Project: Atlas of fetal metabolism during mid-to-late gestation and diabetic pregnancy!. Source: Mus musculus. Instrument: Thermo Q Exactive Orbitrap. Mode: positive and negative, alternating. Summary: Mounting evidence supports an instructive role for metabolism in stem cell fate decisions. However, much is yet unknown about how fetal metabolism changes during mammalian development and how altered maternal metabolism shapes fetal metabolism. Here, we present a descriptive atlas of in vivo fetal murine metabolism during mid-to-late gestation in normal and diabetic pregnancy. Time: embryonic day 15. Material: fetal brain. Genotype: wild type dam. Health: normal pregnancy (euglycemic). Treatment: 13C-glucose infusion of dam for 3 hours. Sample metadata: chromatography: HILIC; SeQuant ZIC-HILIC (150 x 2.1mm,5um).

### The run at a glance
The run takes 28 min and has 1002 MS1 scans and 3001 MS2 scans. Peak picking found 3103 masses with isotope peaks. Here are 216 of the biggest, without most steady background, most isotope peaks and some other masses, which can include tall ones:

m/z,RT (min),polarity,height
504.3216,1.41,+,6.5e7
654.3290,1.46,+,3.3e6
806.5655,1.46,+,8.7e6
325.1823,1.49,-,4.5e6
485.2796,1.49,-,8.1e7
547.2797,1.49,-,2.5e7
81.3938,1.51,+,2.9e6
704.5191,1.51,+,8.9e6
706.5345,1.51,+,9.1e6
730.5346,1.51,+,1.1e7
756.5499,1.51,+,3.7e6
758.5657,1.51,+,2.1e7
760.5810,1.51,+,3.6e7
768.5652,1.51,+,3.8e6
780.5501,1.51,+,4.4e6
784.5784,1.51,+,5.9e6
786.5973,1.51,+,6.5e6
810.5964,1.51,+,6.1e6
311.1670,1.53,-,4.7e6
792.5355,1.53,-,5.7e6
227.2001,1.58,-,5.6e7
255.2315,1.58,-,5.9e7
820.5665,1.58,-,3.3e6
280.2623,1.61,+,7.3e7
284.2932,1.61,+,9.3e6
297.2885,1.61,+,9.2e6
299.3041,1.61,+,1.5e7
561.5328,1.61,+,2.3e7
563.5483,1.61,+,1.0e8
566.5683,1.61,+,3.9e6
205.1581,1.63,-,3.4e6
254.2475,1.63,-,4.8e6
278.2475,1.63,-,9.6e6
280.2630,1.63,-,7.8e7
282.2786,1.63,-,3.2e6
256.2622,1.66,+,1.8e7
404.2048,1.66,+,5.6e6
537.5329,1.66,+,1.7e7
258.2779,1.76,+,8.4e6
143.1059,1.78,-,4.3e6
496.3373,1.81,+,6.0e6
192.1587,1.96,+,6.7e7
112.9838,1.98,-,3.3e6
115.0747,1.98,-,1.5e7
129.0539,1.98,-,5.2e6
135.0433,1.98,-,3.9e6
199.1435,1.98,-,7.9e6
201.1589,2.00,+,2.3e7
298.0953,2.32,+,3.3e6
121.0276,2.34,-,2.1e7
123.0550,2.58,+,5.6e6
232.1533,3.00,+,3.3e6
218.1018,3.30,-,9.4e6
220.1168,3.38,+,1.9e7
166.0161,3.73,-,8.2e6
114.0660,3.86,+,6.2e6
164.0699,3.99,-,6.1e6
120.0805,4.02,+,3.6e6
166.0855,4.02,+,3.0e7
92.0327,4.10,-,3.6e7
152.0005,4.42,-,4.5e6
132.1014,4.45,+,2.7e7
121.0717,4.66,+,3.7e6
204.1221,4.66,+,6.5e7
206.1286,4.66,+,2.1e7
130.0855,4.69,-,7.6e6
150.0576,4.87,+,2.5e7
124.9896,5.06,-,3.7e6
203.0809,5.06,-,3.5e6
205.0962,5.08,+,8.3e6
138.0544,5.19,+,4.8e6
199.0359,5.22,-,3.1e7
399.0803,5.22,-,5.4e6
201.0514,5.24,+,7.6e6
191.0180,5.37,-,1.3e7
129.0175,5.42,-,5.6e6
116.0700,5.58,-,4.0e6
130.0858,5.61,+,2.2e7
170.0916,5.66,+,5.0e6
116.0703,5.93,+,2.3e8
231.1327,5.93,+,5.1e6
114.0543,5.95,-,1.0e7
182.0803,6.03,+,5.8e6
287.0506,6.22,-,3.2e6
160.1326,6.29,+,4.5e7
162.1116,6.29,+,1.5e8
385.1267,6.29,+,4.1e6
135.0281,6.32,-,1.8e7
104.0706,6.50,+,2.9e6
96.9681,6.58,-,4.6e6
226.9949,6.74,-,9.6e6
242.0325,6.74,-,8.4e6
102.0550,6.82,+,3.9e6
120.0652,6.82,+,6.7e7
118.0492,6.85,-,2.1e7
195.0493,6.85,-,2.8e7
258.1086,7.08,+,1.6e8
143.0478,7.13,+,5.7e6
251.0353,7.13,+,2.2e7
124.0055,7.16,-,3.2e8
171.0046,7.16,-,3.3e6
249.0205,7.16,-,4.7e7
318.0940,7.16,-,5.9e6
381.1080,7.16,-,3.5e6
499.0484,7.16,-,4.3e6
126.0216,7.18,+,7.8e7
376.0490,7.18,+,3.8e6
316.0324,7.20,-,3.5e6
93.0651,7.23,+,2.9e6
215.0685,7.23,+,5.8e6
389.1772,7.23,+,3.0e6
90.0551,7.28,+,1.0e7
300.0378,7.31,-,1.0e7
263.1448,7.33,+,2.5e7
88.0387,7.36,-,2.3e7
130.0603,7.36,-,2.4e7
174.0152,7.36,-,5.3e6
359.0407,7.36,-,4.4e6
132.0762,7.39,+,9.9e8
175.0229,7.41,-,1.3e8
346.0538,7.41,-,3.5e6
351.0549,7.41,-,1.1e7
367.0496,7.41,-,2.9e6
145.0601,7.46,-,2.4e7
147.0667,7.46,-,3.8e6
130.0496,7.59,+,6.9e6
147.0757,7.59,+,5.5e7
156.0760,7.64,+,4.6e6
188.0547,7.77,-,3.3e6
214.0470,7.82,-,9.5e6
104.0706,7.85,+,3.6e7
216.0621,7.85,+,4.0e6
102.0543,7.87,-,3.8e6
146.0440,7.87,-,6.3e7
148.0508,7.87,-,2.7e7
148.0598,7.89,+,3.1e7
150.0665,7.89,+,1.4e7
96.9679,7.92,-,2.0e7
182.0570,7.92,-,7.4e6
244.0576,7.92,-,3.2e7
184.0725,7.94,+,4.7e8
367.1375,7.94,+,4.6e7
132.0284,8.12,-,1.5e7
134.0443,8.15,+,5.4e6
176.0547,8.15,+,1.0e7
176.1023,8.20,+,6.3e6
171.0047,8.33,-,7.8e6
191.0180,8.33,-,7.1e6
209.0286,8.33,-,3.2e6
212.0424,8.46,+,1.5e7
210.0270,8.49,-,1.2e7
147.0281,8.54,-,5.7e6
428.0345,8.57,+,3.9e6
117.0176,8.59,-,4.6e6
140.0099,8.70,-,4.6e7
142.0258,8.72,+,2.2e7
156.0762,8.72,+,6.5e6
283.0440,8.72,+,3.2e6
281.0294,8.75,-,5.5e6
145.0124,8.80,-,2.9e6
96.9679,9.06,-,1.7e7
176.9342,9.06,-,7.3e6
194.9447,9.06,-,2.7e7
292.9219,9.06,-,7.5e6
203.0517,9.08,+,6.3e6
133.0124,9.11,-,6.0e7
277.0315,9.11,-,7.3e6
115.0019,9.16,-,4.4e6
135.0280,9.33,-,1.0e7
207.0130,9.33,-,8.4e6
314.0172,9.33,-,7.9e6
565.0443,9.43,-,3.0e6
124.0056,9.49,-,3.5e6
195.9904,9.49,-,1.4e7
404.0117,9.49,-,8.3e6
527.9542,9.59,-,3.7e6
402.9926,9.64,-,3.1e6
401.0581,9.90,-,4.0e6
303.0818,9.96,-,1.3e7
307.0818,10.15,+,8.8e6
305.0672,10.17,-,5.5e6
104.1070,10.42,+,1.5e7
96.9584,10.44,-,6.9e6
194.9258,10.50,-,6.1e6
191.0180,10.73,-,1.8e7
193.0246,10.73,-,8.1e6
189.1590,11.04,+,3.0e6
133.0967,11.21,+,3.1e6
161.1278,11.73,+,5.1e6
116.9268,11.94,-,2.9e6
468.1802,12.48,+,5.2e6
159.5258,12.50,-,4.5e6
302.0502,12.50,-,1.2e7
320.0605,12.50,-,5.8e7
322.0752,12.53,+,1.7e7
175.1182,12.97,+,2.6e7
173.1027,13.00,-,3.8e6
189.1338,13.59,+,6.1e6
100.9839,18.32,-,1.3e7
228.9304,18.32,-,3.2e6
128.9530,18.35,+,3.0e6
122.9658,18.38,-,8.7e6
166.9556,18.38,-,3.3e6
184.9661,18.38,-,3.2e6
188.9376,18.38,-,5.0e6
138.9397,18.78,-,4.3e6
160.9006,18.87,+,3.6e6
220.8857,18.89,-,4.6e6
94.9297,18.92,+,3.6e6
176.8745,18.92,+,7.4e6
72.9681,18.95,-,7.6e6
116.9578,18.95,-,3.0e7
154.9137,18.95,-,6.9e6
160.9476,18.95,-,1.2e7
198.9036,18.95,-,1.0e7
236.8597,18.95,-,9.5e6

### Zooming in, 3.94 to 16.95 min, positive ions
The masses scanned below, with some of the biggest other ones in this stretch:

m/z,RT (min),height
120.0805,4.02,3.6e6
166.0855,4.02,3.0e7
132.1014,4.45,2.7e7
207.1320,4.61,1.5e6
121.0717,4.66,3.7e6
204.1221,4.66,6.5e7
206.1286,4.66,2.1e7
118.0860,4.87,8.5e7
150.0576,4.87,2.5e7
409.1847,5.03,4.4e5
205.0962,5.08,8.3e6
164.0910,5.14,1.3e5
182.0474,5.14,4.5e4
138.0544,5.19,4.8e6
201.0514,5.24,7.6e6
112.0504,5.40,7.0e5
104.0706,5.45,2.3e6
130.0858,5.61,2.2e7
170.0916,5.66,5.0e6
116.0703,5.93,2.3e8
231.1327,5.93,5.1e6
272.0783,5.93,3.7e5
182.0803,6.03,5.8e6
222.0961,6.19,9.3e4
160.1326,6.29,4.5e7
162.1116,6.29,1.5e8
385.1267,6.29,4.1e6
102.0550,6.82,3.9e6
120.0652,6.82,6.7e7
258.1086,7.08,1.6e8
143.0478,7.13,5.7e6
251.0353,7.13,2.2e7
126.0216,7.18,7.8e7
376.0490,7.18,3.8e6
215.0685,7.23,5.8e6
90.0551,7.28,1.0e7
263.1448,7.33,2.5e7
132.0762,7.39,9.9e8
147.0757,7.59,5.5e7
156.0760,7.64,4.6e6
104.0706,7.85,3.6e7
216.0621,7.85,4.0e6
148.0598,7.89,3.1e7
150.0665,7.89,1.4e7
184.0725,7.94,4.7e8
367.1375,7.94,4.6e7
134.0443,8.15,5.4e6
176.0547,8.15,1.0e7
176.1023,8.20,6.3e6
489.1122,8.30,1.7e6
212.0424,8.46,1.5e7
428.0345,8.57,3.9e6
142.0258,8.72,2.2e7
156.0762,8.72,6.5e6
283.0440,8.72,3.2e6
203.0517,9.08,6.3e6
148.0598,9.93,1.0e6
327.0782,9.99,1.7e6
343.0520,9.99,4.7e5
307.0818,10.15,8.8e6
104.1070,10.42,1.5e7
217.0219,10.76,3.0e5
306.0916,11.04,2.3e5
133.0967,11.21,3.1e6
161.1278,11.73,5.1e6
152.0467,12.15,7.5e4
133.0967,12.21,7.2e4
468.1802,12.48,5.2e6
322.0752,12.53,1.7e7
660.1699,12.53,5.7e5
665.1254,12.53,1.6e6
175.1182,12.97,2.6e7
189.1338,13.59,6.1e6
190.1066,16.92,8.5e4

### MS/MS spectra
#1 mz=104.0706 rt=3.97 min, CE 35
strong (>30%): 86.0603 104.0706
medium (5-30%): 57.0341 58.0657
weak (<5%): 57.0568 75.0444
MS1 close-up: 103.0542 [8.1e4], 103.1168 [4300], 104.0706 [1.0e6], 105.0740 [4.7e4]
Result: [M+H]+ of C4H9NO2; a weak lead is 3-aminoisobutanoic acid, CC(CN)C(=O)O or something close to it. Estimated probability 0.70.
Possible structures for C4H9NO2 [M+H]+ (probability): 3-aminoisobutanoic acid, CC(CN)C(=O)O: 0.40; none of these: 0.60
Assigned peaks: 57.0341 C3H5O+ loss of CH5NO; 58.0657 C3H8N+ loss of CH2O2; 86.0603 C4H8NO+ loss of H2O; 104.0706 C4H10NO2+ precursor

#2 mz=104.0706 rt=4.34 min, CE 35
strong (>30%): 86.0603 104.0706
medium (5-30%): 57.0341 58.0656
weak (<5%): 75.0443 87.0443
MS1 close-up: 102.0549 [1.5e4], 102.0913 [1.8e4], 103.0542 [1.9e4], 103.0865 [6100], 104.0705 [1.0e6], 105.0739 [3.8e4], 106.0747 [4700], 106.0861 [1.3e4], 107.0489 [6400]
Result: [M+H]+ of C4H9NO2; a weak lead is 3-aminoisobutanoic acid, CC(CN)C(=O)O or something close to it. Estimated probability 0.70.
Possible structures for C4H9NO2 [M+H]+ (probability): 3-aminoisobutanoic acid, CC(CN)C(=O)O: 0.40; none of these: 0.60
Assigned peaks: 57.0341 C3H5O+ loss of CH5NO; 58.0656 C3H8N+ loss of CH2O2; 86.0603 C4H8NO+ loss of H2O; 104.0706 C4H10NO2+ precursor

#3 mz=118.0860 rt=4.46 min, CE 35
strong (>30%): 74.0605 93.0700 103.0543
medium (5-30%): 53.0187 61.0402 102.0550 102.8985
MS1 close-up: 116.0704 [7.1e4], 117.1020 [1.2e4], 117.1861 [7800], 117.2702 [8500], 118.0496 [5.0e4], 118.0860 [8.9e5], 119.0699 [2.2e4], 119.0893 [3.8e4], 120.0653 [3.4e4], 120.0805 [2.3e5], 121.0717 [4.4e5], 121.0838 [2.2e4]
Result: Composition C5H12NO2+; not identified further. This scan alone may not settle the call. Some main peaks are unassigned, so the spectrum may be mixed.

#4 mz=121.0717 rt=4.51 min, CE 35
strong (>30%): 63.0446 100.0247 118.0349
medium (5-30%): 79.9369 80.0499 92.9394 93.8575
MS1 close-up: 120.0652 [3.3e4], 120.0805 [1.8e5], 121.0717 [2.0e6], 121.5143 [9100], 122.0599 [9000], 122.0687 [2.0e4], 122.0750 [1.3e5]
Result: Not annotated.

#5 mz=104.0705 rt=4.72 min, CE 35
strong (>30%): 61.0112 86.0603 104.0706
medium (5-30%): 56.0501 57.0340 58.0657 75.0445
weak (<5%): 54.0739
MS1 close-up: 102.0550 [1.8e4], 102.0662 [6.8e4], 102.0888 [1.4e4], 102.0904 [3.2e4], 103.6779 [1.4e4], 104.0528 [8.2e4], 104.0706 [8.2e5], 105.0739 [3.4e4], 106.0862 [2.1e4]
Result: Composition C4H10NO2+; not identified further. Estimated probability 1.00.
Assigned peaks: 56.0501 C3H6N+ loss of CH4O2; 57.0340 C3H5O+ loss of CH5NO; 58.0657 C3H8N+ loss of CH2O2; 75.0445 C3H7O2+ loss of CH3N; 86.0603 C4H8NO+ loss of H2O; 104.0706 C4H10NO2+ precursor

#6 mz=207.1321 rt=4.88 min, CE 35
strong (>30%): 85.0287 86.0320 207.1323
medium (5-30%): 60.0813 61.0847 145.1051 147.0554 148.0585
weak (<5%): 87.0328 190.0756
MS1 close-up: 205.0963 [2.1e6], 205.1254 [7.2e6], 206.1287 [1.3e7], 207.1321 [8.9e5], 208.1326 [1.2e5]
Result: Best ion formula, uncertain: C8H19N2O4+. This ion alone may not settle the call.

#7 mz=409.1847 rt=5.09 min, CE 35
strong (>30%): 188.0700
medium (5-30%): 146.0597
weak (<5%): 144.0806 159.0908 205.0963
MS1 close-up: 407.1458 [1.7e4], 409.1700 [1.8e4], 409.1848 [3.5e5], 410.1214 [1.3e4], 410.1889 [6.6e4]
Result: Composition C22H25N4O4+; not identified further. Estimated probability 0.99.
Assigned peaks: 146.0597 C9H8NO+; 188.0700 C11H10NO2+; 205.0963 C11H13N2O2+

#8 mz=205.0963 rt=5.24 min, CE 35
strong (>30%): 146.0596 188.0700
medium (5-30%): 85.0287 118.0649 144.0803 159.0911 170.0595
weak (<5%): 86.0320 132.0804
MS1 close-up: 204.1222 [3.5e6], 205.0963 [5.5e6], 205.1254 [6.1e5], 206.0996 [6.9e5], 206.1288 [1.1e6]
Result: C11H12N2O2, seen as [M+H]+. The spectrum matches Tryptophan, C(=O)(O)C(N)Cc1c[nH]c2ccccc12 (MSI level 2). Alternative with the same formula: O=C(O)CNCc1c[nH]c2ccccc12.
Assigned peaks: 118.0649 C8H8N+ loss of C3H5NO2; 132.0804 C9H10N+ loss of C2H3NO2; 144.0803 C10H10N+ loss of CH3NO2; 146.0596 C9H8NO+ loss of C2H5NO; 159.0911 C10H11N2+ loss of CH2O2; 170.0595 C11H8NO+ loss of H2O + NH3; 188.0700 C11H10NO2+ loss of NH3

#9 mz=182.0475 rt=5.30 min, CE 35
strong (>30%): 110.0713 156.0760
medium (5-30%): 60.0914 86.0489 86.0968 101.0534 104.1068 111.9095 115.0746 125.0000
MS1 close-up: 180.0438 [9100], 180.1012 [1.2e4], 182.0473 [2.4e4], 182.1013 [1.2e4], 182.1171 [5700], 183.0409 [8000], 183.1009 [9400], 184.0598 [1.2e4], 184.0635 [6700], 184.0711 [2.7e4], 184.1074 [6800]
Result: By mass alone: 86.0968 C5H12N+. Possible markers: 86.0968 (leucine or isoleucine immonium).

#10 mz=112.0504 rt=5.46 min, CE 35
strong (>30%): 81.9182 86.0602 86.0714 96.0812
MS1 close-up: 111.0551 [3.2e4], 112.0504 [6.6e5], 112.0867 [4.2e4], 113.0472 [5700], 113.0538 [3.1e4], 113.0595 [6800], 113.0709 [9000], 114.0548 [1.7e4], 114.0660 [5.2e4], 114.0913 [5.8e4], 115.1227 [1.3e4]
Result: Composition C4H6N3O+; not identified further. This scan alone may not settle the call. Some main peaks are unassigned, so the spectrum may be mixed.

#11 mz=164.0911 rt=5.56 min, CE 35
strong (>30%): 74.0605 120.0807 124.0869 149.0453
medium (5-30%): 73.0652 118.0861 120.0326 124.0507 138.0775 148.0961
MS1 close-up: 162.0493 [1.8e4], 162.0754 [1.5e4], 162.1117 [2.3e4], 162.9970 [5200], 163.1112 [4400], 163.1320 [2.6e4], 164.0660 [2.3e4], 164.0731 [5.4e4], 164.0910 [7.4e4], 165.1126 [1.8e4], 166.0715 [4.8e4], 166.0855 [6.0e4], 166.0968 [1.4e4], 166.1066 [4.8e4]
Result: Composition C6H14NO4+; not identified further. Some main peaks are unassigned, so the spectrum may be mixed. The spectrum may be mixed.

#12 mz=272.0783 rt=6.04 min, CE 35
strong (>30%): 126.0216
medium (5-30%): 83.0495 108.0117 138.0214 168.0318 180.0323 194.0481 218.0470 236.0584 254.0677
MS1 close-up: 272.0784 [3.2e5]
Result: Ion C8H18NO7S+, likely [M+H]+ of C8H17NO7S; structure open. Estimated probability 0.85.
Possible structures for C8H17NO7S [M+H]+ (probability): CC1OC(NCCS(=O)(=O)O)C(O)C(O)C1O (in silico): 0.15; none of these: 0.85
Assigned peaks: 83.0495 C5H7O+; 108.0117 C2H6NO2S+; 126.0216 C2H8NO3S+; 138.0214 C3H8NO3S+; 168.0318 C4H10NO4S+; 180.0323 C5H10NO4S+ loss of C3H8O3; 194.0481 C6H12NO4S+ loss of C2H6O3; 218.0470 C8H12NO4S+ loss of 3 H2O; 236.0584 C8H14NO5S+ loss of 2 H2O; 254.0677 C8H16NO6S+ loss of H2O

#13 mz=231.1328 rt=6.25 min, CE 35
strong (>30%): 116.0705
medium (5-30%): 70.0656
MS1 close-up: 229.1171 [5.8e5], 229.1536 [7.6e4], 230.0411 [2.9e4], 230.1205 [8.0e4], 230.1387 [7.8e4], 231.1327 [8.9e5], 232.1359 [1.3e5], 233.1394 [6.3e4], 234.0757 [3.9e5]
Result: Composition C10H19N2O4+; not identified further. Estimated probability 1.00.
Assigned peaks: 70.0656 C4H8N+; 116.0705 C5H10NO2+

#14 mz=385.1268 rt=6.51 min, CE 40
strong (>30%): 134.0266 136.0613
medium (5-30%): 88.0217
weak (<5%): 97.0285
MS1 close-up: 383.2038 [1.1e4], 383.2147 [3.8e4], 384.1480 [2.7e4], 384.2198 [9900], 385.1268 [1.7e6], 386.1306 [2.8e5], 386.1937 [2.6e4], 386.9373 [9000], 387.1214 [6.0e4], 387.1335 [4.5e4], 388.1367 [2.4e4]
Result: Best structure, with high confidence: S-adenosylhomocysteine, Nc1ncnc2c1ncn2C1OC(CSCCC(N)C(=O)O)C(O)C1O (C14H20N6O5S, [M+H]+). Estimated probability 0.91.
Possible structures for C14H20N6O5S [M+H]+ (probability): S-adenosylhomocysteine, Nc1ncnc2c1ncn2C1OC(CSCCC(N)C(=O)O)C(O)C1O: 0.91; none of these: 0.09
Assigned peaks: 88.0217 C3H6NS+; 134.0266 C4H8NO2S+; 136.0613 C5H6N5+ protonated adenine

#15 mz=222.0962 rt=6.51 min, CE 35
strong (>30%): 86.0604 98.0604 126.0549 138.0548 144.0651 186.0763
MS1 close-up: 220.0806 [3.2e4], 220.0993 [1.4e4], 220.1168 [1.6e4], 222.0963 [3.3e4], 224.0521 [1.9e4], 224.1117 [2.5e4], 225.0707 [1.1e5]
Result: Ion C8H16NO6+, likely [M+H]+ of C8H15NO6; structure open. Estimated probability 0.95.
Possible structures for C8H15NO6 [M+H]+ (probability): N-Acetyl-D-Mannosamine, CC(=O)NC(C=O)C(O)C(O)C(O)CO: 0.25; N-acetylglucosamine, CC(=O)NC1C(O)OC(CO)C(O)C1O: 0.13; CC(=O)NC1(O)COC(CO)C(O)C1O: 0.04; none of these: 0.58
Assigned peaks: 86.0604 C4H8NO+; 98.0604 C5H8NO+; 126.0549 C6H8NO2+; 138.0548 C7H8NO2+; 144.0651 C6H10NO3+ loss of C2H6O3; 186.0763 C8H12NO4+ loss of 2 H2O

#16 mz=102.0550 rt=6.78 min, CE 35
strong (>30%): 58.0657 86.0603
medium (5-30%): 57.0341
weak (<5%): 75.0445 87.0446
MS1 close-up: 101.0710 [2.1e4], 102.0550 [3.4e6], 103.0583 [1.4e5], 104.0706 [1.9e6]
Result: Composition C4H8NO2+; not identified further. Estimated probability 0.96.
Assigned peaks: 57.0341 C3H5O+ loss of CH3NO; 58.0657 C3H8N+ loss of CO2

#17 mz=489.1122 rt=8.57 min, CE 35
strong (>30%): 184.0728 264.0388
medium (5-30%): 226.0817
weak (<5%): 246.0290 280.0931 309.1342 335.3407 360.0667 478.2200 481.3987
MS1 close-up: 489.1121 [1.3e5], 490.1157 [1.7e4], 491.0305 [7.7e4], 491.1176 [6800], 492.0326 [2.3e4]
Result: Composition C14H27N4O11P2+; not identified further. Estimated probability 0.96.
Assigned peaks: 184.0728 C5H15NO4P+; 226.0817 C9H12N3O4+

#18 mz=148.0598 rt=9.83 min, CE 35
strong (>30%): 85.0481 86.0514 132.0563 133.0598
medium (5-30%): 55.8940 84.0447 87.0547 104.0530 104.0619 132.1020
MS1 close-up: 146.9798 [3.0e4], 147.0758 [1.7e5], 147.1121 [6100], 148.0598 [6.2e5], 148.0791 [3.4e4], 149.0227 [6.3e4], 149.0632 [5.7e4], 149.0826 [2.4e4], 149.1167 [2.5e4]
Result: Composition C5H10NO4+; not identified further. Some main peaks are unassigned, so the spectrum may be mixed.

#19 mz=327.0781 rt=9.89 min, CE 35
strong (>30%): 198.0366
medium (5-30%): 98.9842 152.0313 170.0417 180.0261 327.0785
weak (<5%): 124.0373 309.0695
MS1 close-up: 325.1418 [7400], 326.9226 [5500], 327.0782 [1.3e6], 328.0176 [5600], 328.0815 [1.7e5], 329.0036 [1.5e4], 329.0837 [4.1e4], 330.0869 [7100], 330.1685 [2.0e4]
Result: Likely spaglumic acid, CC(=O)NC(CC(=O)O)C(=O)NC(CCC(=O)O)C(=O)O or a close isomer (C11H16N2O8, [M+Na]+). Estimated probability 0.83.
Assigned peaks: 152.0313 C5H7NNaO3+; 170.0417 C5H9NNaO4+; 180.0261 C6H7NNaO4+; 198.0366 C6H9NNaO5+; 327.0785 C11H16N2NaO8+ precursor

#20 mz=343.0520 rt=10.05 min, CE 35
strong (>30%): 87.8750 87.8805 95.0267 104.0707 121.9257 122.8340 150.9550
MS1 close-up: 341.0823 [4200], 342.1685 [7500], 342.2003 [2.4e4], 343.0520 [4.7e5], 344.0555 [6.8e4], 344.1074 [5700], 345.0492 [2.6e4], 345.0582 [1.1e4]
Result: Elutes with scan 19, and the two masses fit one molecule, C11H16N2O8, as [M+Na]+ there and [M+K]+ here. Going by this scan only: Likely inorganic or metal-containing ion. Estimated probability 0.65.

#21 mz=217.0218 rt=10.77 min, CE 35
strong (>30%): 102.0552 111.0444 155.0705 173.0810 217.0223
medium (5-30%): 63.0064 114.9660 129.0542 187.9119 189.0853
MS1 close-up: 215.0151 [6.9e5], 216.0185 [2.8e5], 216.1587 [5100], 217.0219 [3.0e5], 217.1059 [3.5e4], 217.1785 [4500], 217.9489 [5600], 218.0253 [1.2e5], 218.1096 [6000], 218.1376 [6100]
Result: Best ion formula, uncertain: C6H8NaO7+. What was isolated is the M+2 isotope of that ion.

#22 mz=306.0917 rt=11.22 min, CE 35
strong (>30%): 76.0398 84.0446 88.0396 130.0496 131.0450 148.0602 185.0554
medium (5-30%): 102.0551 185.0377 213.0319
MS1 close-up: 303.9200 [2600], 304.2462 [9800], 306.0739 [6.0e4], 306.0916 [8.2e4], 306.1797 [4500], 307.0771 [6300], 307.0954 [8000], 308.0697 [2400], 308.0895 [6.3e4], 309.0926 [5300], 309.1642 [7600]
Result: Ion C10H16N3O8+, likely [M+H]+ of C10H15N3O8; structure open. Estimated probability 0.95.
Possible structures for C10H15N3O8 [M+H]+ (probability): NC(=O)NC(CC(=O)O)C(=O)NC(CCC(=O)O)C(=O)O (in silico): 0.23; none of these: 0.77
Assigned peaks: 76.0398 C2H6NO2+; 84.0446 C4H6NO+; 88.0396 C3H6NO2+; 102.0551 C4H8NO2+; 130.0496 C5H8NO3+; 131.0450 C4H7N2O3+; 148.0602 C5H10NO4+; 185.0554 C7H9N2O4+

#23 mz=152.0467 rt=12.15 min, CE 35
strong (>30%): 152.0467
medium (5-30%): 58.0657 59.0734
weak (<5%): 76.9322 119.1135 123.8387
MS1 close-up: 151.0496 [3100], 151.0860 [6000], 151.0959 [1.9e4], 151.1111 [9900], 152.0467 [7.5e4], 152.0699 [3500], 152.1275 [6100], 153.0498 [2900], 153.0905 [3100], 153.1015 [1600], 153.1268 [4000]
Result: Best ion formula, uncertain: C6H11KNO+. This ion alone may not settle the call. Estimated probability 0.75.
Assigned peaks: 58.0657 C3H8N+ loss of C3H3KO; 152.0467 C6H11KNO+ precursor

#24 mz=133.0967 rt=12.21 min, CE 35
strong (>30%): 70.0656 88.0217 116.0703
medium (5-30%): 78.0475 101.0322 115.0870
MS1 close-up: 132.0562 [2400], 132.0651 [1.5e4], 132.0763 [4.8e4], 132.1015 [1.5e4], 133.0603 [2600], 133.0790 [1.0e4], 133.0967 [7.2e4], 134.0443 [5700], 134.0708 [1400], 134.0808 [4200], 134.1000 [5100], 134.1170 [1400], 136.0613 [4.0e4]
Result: Ion C5H13N2O2+, likely [M+H]+ of C5H12N2O2; structure open. Estimated probability 0.95.
Possible structures for C5H12N2O2 [M+H]+ (probability): Ornithine, NCCCC(N)C(=O)O: 0.26; none of these: 0.74
Assigned peaks: 70.0656 C4H8N+ loss of CH5NO2; 115.0870 C5H11N2O+ loss of H2O; 116.0703 C5H10NO2+ loss of NH3

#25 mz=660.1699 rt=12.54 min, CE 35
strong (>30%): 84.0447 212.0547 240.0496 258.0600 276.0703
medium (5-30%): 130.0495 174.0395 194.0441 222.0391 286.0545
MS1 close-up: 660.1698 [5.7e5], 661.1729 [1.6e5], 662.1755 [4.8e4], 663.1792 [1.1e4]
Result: Ion C22H34N3O20+, likely [2M+NH4]+ of C11H15NO10; structure open. This ion alone may not settle the call. Estimated probability 0.93.
Assigned peaks: 84.0447 C4H6NO+; 130.0495 C5H8NO3+; 174.0395 C6H8NO5+; 194.0441 C9H8NO4+; 212.0547 C9H10NO5+; 222.0391 C10H8NO5+; 240.0496 C10H10NO6+; 258.0600 C10H12NO7+; 276.0703 C10H14NO8+; 286.0545 C11H12NO8+

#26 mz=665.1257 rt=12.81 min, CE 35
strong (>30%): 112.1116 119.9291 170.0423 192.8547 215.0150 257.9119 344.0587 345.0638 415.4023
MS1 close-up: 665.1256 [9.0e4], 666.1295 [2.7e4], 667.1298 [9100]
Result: This mass peaks at the same time as that of scan 25, and together they fit one molecule, C11H15NO10, as [2M+NH4]+ there and [2M+Na]+ here. So this ion is probably C22H30N2NaO20+.
Assigned peaks: 112.1116 C7H14N+; 170.0423 C5H9NNaO4+

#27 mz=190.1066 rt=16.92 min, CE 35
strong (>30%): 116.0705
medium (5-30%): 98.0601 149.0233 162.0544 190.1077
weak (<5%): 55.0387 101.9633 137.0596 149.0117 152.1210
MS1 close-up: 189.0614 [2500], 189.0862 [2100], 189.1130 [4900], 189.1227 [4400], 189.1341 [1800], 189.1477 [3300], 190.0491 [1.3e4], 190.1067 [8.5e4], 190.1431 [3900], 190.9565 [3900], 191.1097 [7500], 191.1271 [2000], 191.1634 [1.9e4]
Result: Composition C8H16NO4+; not identified further. Estimated probability 0.98. Likely class: Carboxylic acids and derivatives. This scan alone may not settle the call.
Assigned peaks: 98.0601 C5H8NO+ loss of C3H8O3; 116.0705 C5H10NO2+ loss of C3H6O2; 190.1077 C8H16NO4+ precursor

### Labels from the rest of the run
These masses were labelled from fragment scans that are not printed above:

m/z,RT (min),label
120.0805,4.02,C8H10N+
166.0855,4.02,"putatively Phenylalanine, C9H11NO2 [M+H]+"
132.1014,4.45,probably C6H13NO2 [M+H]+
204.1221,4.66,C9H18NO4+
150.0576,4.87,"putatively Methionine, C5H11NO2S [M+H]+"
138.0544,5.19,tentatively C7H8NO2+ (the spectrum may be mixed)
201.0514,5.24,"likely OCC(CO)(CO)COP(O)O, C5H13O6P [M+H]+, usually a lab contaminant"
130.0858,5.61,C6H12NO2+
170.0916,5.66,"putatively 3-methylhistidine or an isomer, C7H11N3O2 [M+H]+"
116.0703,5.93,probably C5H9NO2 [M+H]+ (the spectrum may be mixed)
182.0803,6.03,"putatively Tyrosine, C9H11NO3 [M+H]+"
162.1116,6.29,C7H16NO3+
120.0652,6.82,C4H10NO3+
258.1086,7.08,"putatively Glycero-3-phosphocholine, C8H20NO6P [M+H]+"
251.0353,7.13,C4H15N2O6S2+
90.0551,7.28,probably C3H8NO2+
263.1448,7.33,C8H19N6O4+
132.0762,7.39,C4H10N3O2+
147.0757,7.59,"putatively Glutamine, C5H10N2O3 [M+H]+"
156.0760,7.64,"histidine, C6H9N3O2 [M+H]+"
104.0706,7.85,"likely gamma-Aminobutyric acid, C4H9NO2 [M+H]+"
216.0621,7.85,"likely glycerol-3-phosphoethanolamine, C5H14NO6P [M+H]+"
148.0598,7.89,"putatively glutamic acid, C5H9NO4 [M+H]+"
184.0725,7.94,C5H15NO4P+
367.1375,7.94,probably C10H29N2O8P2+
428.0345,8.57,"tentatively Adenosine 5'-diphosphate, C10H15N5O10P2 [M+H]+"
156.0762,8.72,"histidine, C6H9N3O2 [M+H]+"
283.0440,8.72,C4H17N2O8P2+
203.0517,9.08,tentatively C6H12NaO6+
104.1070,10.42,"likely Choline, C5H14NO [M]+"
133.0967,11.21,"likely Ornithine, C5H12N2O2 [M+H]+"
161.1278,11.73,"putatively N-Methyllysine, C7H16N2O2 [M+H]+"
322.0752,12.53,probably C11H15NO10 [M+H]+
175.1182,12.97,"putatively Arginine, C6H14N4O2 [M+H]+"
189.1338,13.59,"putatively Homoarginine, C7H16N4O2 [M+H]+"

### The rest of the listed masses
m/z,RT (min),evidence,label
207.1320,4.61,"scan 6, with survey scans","probably an isotope peak of 206.1286, and not the ion that its scan alone suggests"
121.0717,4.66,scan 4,not assigned
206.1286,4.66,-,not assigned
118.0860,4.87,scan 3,probably C5H12NO2+ (the spectrum may be mixed)
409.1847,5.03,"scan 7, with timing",probably [2M+H]+ of the molecule that gives 205.0962 (putatively Tryptophan or an isomer)
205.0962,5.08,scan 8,"putatively Tryptophan or an isomer, C11H12N2O2 [M+H]+"
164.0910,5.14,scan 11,probably C6H14NO4+ (the spectrum may be mixed)
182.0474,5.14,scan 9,not assigned
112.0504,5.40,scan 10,probably C4H6N3O+ (the spectrum may be mixed)
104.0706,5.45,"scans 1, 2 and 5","tentatively 3-aminoisobutanoic acid or an isomer, C4H9NO2 [M+H]+"
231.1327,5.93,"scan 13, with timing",probably [2M+H]+ of the molecule that gives 116.0703 (C5H9NO2)
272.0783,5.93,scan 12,probably C8H17NO7S [M+H]+
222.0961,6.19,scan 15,probably C8H15NO6 [M+H]+
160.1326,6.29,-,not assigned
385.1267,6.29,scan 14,"S-adenosylhomocysteine, C14H20N6O5S [M+H]+"
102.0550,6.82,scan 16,C4H8NO2+
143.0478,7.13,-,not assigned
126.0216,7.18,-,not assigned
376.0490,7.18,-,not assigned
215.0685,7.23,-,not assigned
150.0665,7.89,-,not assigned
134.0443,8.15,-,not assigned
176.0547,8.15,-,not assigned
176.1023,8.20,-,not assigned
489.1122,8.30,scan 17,C14H27N4O11P2+
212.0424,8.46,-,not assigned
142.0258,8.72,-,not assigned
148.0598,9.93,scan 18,probably C5H10NO4+ (the spectrum may be mixed)
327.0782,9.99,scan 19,"likely spaglumic acid or an isomer, C11H16N2O8 [M+Na]+"
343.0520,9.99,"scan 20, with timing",probably [M+K]+ of the molecule that gives 327.0782 (likely spaglumic acid or an isomer)
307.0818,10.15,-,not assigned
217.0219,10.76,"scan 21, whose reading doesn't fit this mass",not assigned
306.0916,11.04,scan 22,probably C10H15N3O8 [M+H]+
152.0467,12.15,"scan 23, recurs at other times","tentatively C6H11KNO+ (perhaps background, or a peak's tail)"
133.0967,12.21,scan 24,probably C5H12N2O2 [M+H]+
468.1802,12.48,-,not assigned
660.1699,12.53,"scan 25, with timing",probably [2M+NH4]+ of the molecule that gives 322.0752 (C11H15NO10)
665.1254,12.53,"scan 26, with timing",probably [2M+Na]+ of the molecule that gives 322.0752 (C11H15NO10)
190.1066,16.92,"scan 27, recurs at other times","probably C8H16NO4+ (perhaps background, or a peak's tail)"

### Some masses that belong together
- At 5.08 min, 2 masses probably come from one molecule, putatively Tryptophan or an isomer (C11H12N2O2): 205.0962 [M+H]+ and 409.1847 [2M+H]+.
- At 5.93 min, 2 masses probably come from one molecule, C5H9NO2: 116.0703 [M+H]+ and 231.1327 [2M+H]+.
- At 9.99 min, 2 masses probably come from one molecule, likely spaglumic acid or an isomer (C11H16N2O8): 327.0782 [M+Na]+ and 343.0520 [M+K]+.
- At 12.53 min, 3 masses probably come from one molecule, C11H15NO10: 322.0752 [M+H]+, 665.1254 [2M+Na]+ and 660.1699 [2M+NH4]+.